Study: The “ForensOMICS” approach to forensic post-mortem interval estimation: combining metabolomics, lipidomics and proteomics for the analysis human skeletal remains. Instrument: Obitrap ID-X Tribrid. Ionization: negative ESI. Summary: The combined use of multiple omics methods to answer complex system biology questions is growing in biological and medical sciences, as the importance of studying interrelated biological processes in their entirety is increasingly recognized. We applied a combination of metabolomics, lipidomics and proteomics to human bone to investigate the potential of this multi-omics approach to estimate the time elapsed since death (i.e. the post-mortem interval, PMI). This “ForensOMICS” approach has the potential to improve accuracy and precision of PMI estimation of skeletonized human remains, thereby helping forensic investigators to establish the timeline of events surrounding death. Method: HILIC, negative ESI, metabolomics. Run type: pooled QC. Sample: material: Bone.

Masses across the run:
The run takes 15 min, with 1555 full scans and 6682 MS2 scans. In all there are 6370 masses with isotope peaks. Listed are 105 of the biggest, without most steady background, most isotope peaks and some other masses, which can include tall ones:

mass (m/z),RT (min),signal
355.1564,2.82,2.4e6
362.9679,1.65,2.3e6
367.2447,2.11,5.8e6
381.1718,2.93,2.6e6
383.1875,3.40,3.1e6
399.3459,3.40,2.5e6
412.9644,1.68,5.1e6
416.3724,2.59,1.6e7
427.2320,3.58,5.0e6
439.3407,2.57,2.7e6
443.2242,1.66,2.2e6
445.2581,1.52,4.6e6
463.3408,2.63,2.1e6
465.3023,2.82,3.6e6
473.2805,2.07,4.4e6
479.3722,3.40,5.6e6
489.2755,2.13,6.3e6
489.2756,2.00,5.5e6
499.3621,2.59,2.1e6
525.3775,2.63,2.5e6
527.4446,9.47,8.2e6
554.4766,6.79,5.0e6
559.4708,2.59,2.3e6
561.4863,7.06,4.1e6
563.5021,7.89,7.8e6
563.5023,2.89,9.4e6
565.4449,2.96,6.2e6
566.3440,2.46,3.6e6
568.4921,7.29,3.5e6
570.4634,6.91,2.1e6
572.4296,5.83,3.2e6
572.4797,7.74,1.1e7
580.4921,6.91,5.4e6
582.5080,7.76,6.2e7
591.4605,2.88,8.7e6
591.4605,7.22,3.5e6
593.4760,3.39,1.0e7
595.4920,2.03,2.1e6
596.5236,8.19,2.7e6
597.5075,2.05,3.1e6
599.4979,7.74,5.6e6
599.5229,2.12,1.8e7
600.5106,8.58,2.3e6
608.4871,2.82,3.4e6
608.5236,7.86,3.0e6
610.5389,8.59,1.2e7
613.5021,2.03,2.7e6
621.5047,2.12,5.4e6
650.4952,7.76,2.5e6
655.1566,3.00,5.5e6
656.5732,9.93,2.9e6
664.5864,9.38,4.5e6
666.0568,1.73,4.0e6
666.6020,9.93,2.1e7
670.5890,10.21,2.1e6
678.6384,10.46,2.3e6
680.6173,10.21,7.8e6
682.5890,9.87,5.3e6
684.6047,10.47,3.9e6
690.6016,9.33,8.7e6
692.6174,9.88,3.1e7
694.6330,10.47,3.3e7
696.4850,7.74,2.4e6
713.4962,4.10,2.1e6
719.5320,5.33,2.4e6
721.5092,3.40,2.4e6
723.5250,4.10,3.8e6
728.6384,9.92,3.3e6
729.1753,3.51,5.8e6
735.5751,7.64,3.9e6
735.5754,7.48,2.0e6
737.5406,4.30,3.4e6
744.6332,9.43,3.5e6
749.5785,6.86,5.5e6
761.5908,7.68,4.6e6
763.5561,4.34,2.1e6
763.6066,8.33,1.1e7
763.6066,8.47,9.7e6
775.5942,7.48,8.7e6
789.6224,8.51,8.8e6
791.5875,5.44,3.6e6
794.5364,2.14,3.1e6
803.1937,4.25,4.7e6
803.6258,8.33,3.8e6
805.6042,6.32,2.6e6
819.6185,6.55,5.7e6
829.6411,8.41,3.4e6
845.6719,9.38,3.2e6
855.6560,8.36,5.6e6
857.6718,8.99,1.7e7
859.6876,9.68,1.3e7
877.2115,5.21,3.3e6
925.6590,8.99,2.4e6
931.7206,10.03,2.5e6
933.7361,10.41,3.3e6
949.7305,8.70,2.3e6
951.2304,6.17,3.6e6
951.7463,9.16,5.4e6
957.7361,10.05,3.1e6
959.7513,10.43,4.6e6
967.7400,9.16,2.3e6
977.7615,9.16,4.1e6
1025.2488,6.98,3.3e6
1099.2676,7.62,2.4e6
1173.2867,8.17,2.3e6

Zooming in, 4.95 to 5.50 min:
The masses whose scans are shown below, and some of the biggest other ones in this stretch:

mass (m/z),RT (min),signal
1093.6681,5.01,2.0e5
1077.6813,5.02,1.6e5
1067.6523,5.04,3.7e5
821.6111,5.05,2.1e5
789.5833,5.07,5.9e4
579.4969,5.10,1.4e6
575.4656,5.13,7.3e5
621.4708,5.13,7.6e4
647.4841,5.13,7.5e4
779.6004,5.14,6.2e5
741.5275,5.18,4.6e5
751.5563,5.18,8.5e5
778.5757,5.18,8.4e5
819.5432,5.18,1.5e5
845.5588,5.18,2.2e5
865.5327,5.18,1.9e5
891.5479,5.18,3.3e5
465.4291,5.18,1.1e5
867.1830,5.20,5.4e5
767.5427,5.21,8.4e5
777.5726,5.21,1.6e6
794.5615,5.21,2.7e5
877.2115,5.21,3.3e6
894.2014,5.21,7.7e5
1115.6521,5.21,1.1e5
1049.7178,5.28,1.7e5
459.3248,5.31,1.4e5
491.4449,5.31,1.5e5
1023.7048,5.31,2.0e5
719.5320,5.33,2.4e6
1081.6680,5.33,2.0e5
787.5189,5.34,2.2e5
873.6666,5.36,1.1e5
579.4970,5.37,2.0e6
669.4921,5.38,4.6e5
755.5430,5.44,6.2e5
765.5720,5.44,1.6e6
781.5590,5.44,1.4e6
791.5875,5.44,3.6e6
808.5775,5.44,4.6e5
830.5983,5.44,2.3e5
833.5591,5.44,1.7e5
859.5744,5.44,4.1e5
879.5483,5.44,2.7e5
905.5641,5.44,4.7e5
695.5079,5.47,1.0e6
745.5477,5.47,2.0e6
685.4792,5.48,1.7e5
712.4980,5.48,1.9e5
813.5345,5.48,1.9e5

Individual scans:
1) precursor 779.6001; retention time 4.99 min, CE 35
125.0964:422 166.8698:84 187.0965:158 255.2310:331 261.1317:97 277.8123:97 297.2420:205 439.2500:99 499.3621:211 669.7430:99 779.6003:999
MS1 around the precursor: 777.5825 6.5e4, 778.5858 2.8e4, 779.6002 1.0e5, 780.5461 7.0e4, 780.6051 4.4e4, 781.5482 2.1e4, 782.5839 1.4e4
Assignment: C46H83O9-; most likely C46H84O9 as [M-H]-. No structure assigned.
Assigned peaks: 779.6003 = precursor | 499.3621 = C28H51O7- | 297.2420 = C18H33O3- | 261.1317 = C12H21O6- | 255.2310 = C16H31O2- | 187.0965 = C9H15O4- | 125.0964 = C8H13O-

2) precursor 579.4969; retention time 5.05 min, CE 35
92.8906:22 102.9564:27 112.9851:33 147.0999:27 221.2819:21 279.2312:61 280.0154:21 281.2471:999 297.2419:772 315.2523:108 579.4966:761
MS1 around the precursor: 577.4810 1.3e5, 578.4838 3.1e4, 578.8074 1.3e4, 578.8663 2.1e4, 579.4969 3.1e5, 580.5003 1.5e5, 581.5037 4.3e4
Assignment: Ion formula C36H67O5-; adduct and structure open. Likely class: Fatty Acyls.
Assigned peaks: 579.4966 = precursor | 315.2523 = C18H35O4- | 297.2419 = C18H33O3- | 281.2471 = C18H33O2- | 279.2312 = C18H31O2-

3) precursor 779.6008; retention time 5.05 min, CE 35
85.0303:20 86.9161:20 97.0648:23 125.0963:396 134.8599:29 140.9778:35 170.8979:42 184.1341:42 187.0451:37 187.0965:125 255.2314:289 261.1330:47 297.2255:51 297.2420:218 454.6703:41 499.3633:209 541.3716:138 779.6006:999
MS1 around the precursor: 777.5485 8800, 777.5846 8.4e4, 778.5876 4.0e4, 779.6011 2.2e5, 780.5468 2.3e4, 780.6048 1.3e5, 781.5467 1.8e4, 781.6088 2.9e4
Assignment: C46H83O9-; most likely C46H84O9 as [M-H]-. No structure assigned.
Assigned peaks: 779.6006 = precursor | 541.3716 = C30H53O8- | 499.3633 = C28H51O7- | 297.2420 = C18H33O3- | 261.1330 = C12H21O6- | 255.2314 = C16H31O2- | 187.0965 = C9H15O4- | 187.0451 = C4H11O8- | 125.0963 = C8H13O- | 97.0648 = C6H9O- | 85.0303 = C4H5O2-

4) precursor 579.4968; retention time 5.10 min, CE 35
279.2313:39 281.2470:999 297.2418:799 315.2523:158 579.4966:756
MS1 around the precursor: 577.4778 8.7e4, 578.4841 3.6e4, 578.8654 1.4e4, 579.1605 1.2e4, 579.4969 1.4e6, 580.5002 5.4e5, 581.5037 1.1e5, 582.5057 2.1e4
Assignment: Ion formula C36H67O5-; adduct and structure open. Likely class: Fatty Acyls.
Assigned peaks: 579.4966 = precursor | 315.2523 = C18H35O4- | 297.2418 = C18H33O3- | 281.2470 = C18H33O2-

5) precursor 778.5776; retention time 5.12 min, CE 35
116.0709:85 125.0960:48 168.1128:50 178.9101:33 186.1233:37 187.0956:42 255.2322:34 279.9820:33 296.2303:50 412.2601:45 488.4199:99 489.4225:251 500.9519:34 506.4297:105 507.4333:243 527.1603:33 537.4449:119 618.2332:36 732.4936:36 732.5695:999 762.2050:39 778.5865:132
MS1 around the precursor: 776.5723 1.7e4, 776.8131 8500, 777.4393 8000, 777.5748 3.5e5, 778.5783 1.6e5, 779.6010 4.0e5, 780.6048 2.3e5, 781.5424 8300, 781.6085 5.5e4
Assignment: Precursor loses CH2O2 to 732.5695. No confident formula. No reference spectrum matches.

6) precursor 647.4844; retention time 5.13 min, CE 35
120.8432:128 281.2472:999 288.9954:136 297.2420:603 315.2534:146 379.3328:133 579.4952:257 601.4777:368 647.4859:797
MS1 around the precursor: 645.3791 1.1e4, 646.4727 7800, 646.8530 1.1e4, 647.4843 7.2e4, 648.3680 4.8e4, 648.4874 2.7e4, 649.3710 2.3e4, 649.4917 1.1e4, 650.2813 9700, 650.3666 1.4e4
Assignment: Precursor loses CH2O2 to 601.4777. Candidate ion formulas, none certain: C34H67N2O9-, score 0.40. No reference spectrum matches.

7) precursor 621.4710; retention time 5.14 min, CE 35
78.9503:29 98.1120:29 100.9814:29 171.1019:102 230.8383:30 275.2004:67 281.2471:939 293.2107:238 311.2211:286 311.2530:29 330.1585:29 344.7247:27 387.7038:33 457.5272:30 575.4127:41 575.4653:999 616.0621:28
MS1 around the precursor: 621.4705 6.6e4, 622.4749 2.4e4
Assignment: Ion formula probably C37H65O7-.
Assigned peaks: 575.4653 = C36H63O5- loss of CH2O2 | 311.2211 = C18H31O4- | 293.2107 = C18H29O3- | 281.2471 = C18H33O2- | 275.2004 = C18H27O2- | 171.1019 = C9H15O3-

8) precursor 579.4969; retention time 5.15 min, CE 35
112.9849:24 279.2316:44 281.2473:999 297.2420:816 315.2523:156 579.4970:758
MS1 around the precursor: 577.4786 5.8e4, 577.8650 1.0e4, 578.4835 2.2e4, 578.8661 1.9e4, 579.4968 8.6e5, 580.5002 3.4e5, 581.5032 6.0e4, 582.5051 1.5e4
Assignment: Ion formula C36H67O5-; adduct and structure open. Likely class: Fatty Acyls.
Assigned peaks: 579.4970 = precursor | 315.2523 = C18H35O4- | 297.2420 = C18H33O3- | 281.2473 = C18H33O2- | 279.2316 = C18H31O2-

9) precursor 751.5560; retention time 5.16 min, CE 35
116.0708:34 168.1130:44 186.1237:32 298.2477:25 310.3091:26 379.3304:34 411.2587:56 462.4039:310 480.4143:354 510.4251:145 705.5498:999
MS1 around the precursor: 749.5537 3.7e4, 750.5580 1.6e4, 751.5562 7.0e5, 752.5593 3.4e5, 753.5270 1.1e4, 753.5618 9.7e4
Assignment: Ion formula probably C41H75N4O8-.
Assigned peaks: 705.5498 = C40H73N4O6- loss of CH2O2 | 480.4143 = C28H54N3O3- | 462.4039 = C28H52N3O2- | 411.2587 = C20H35N4O5- | 168.1130 = C8H14N3O-

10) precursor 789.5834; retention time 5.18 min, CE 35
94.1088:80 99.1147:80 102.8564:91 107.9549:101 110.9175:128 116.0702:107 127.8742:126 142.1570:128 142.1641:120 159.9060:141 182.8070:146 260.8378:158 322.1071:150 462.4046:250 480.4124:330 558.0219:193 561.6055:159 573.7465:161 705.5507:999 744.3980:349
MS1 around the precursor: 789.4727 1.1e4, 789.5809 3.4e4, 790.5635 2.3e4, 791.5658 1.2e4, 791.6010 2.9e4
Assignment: Ion formula probably C47H81O9-. A better scan would help confirm this. Some main peaks are unassigned, so the spectrum may be mixed.

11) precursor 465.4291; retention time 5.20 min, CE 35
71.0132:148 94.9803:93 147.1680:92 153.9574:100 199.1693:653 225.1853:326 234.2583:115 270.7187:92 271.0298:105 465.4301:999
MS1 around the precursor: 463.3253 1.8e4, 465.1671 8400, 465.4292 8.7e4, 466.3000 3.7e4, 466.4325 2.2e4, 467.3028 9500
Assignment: C30H57O3-; most likely C30H58O3 as [M-H]-. No structure assigned. A better scan would help confirm this.
Ranked candidates for C30H58O3 [M-H]-: 16-hydroxyhexadecyl (Z)-tetradec-9-enoate, CCCCC=CCCCCCCCC(=O)OCCCCCCCCCCCCCCCCO: 0.14 | [(Z,12R)-12-hydroxyoctadec-9-enyl] dodecanoate, CCCCCCCCCCCC(=O)OCCCCCCCCC=CCC(O)CCCCCC: 0.09 | tetradecanoyl hexadecanoate, CCCCCCCCCCCCCCCC(=O)OC(=O)CCCCCCCCCCCCC: 0.04 | CCCCCCCCCCCCCCCC(O)C(C=O)C(=O)CCCCCCCCCCC (in silico): 0.03 | not listed: 0.70
Assigned peaks: 465.4301 = precursor | 225.1853 = C14H25O2- | 199.1693 = C12H23O2- | 71.0132 = C3H3O2-

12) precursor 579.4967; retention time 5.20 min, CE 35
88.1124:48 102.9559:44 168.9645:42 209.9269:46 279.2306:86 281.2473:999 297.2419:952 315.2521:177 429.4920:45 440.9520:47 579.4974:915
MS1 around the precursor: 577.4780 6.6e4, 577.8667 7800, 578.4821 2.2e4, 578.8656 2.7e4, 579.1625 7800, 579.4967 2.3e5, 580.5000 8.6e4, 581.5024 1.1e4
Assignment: Ion formula C36H67O5-; adduct and structure open. Likely class: Fatty Acyls.
Assigned peaks: 579.4974 = precursor | 315.2521 = C18H35O4- | 297.2419 = C18H33O3- | 281.2473 = C18H33O2- | 279.2306 = C18H31O2-

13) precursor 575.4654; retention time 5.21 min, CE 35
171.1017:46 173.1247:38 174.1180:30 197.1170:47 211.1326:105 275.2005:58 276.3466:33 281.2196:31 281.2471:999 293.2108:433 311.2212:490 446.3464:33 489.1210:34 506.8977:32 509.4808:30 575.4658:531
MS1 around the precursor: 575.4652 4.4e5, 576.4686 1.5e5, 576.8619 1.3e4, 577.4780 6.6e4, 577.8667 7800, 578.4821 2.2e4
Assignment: Ion formula probably C36H63O5-. Likely class: Fatty Acyls.
Assigned peaks: 575.4658 = precursor | 311.2212 = C18H31O4- | 293.2108 = C18H29O3- | 281.2471 = C18H33O2- | 275.2005 = C18H27O2- | 211.1326 = C12H19O3- | 197.1170 = C11H17O3- | 171.1017 = C9H15O3-

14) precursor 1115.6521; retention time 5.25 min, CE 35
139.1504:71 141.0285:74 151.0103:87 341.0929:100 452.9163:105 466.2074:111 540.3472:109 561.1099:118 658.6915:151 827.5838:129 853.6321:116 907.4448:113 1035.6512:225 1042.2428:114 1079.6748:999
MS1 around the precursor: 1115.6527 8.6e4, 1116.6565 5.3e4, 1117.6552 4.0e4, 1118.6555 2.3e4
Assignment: Precursor loses HCl to 1079.6748. No confident formula. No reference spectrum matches.

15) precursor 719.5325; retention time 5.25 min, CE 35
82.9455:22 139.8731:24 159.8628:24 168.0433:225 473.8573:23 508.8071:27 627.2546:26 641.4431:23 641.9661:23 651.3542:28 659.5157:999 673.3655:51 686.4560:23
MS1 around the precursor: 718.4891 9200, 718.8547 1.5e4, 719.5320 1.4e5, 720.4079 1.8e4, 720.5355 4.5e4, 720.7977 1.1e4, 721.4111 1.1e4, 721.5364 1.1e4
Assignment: Lipid: SM 32:1;O2 (C37H75N2O6P, [M+HCOO]-).

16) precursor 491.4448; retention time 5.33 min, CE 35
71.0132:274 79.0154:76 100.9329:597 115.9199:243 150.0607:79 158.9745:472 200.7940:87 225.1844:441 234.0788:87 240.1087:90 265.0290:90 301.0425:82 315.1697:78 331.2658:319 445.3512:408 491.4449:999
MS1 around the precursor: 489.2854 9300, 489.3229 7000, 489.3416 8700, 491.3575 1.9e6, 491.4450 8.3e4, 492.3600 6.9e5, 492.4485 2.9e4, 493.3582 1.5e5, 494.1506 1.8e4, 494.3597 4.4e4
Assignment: Ion formula probably C32H59O3-. Some main peaks are unassigned, so the spectrum may be mixed. The spectrum may be mixed.

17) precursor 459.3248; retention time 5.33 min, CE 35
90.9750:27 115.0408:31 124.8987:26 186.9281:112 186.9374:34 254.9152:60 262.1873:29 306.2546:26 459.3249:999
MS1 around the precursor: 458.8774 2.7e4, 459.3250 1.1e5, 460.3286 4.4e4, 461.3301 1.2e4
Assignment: Ion formula probably C32H43O2-. This ion alone may not settle the call.

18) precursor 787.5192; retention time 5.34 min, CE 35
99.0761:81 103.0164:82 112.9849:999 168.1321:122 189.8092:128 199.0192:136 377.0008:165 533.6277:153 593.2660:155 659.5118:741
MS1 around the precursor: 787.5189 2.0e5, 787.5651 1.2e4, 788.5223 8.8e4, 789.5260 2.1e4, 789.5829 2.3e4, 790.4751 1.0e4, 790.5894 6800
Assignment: Comes out with scan 15, and the two masses fit one molecule, C37H75N2O6P, as [M+HCOO]- there and [M+HCOO+HCOONa]- here. That would make the ion C39H77N2NaO10P-.
Assigned peaks: 112.9849 = C2H2NaO4- | 103.0164 = C5H4NaO-

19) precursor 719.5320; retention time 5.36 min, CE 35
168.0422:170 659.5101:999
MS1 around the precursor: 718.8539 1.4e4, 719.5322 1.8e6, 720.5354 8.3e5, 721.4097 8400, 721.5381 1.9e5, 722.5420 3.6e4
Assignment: Ion formula probably C38H76N2O8P-.
Assigned peaks: 659.5101 = C36H72N2O6P- loss of C2H4O2 | 168.0422 = C4H11NO4P-

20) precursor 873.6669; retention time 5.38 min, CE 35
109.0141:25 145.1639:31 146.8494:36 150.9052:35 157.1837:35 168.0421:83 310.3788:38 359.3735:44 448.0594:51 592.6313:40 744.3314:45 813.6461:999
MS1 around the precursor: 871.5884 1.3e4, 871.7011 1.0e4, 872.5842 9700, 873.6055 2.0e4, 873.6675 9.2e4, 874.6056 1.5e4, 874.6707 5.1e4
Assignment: Likely the lipid SM 42:2;O3 (C47H93N2O7P, [M+HCOO]-). A better scan would help confirm this.
Assigned peaks: 813.6461 = C46H90N2O7P- loss of C2H4O2 | 168.0421 = C4H11NO4P-

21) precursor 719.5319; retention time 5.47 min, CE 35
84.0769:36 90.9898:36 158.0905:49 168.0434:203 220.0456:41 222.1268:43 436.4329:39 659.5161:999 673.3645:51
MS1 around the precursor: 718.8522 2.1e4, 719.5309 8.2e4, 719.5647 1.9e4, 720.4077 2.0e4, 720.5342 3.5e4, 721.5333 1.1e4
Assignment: sphingomyelin; SM 32:1;O2; C37H75N2O6P; [M+HCOO]-.

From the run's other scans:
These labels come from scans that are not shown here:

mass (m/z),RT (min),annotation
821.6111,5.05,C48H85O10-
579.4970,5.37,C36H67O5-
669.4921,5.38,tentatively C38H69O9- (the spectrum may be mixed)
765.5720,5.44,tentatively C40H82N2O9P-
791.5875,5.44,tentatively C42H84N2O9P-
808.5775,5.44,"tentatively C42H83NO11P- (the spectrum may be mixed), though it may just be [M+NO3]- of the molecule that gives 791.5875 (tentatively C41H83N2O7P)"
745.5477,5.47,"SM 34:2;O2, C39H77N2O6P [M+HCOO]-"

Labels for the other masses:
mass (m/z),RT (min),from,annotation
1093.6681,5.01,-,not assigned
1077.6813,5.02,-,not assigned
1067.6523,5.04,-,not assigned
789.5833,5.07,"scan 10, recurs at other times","tentatively C47H81O9- (the spectrum may be mixed) (perhaps background, or a peak's tail)"
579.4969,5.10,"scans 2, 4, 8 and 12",C36H67O5-
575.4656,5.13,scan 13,tentatively C36H63O5-
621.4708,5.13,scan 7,tentatively C37H65O7-
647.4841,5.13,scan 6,not assigned
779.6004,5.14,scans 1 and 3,probably C46H84O9 [M-H]-
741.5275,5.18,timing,probably [M+Cl]- of the molecule that gives 751.5563 (tentatively C40H74N4O6)
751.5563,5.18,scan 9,"tentatively C41H75N4O8-, which with 741.5275 and 819.5432 fits [M+HCOO]- of C40H74N4O6"
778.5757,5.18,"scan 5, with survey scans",probably an isotope peak of 777.5726
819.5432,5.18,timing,probably [M+HCOO+HCOONa]- of the molecule that gives 751.5563 (tentatively C40H74N4O6)
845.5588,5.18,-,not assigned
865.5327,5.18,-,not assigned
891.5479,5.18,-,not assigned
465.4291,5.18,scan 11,probably C30H58O3 [M-H]-
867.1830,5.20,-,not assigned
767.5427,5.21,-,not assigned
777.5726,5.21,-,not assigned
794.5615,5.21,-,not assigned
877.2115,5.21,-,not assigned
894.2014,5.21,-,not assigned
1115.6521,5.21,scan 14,not assigned
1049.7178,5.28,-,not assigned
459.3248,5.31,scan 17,tentatively C32H43O2-
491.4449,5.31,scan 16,tentatively C32H59O3- (the spectrum may be mixed)
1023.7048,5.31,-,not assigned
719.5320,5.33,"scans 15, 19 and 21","SM 32:1;O2, C37H75N2O6P [M+HCOO]-"
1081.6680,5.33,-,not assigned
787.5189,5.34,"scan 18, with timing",probably [M+HCOO+HCOONa]- of the molecule that gives 719.5320 (SM 32:1;O2)
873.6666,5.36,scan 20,"likely SM 42:2;O3, C47H93N2O7P [M+HCOO]-"
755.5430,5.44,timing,probably [M+Cl]- of the molecule that gives 765.5720 (tentatively C39H81N2O7P)
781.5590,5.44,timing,probably [M+Cl]- of the molecule that gives 791.5875 (tentatively C41H83N2O7P)
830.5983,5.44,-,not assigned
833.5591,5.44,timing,probably [M+HCOO+HCOONa]- of the molecule that gives 765.5720 (tentatively C39H81N2O7P)
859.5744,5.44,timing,probably [M+HCOO+HCOONa]- of the molecule that gives 791.5875 (tentatively C41H83N2O7P)
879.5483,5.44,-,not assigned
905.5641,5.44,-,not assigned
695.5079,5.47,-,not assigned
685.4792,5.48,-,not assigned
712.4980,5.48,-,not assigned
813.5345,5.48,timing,probably [M+HCOO+HCOONa]- of the molecule that gives 745.5477 (SM 34:2;O2)

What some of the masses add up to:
- At 5.18 min, 3 masses probably come from one molecule, C40H74N4O6: 751.5563 [M+HCOO]-, 741.5275 [M+Cl]- and 819.5432 [M+HCOO+HCOONa]-.
- At 5.33 min, 2 masses probably come from one molecule, SM 32:1;O2 (C37H75N2O6P): 719.5320 [M+HCOO]- and 787.5189 [M+HCOO+HCOONa]-.
- At 5.44 min, 3 masses probably come from one molecule, C41H83N2O7P: 791.5875 [M+HCOO]-, 781.5590 [M+Cl]- and 859.5744 [M+HCOO+HCOONa]-.
- At 5.44 min, 3 masses probably come from one molecule, C39H81N2O7P: 765.5720 [M+HCOO]-, 755.5430 [M+Cl]- and 833.5591 [M+HCOO+HCOONa]-.
- At 5.47 min, 2 masses probably come from one molecule, SM 34:2;O2 (C39H77N2O6P): 745.5477 [M+HCOO]- and 813.5345 [M+HCOO+HCOONa]-.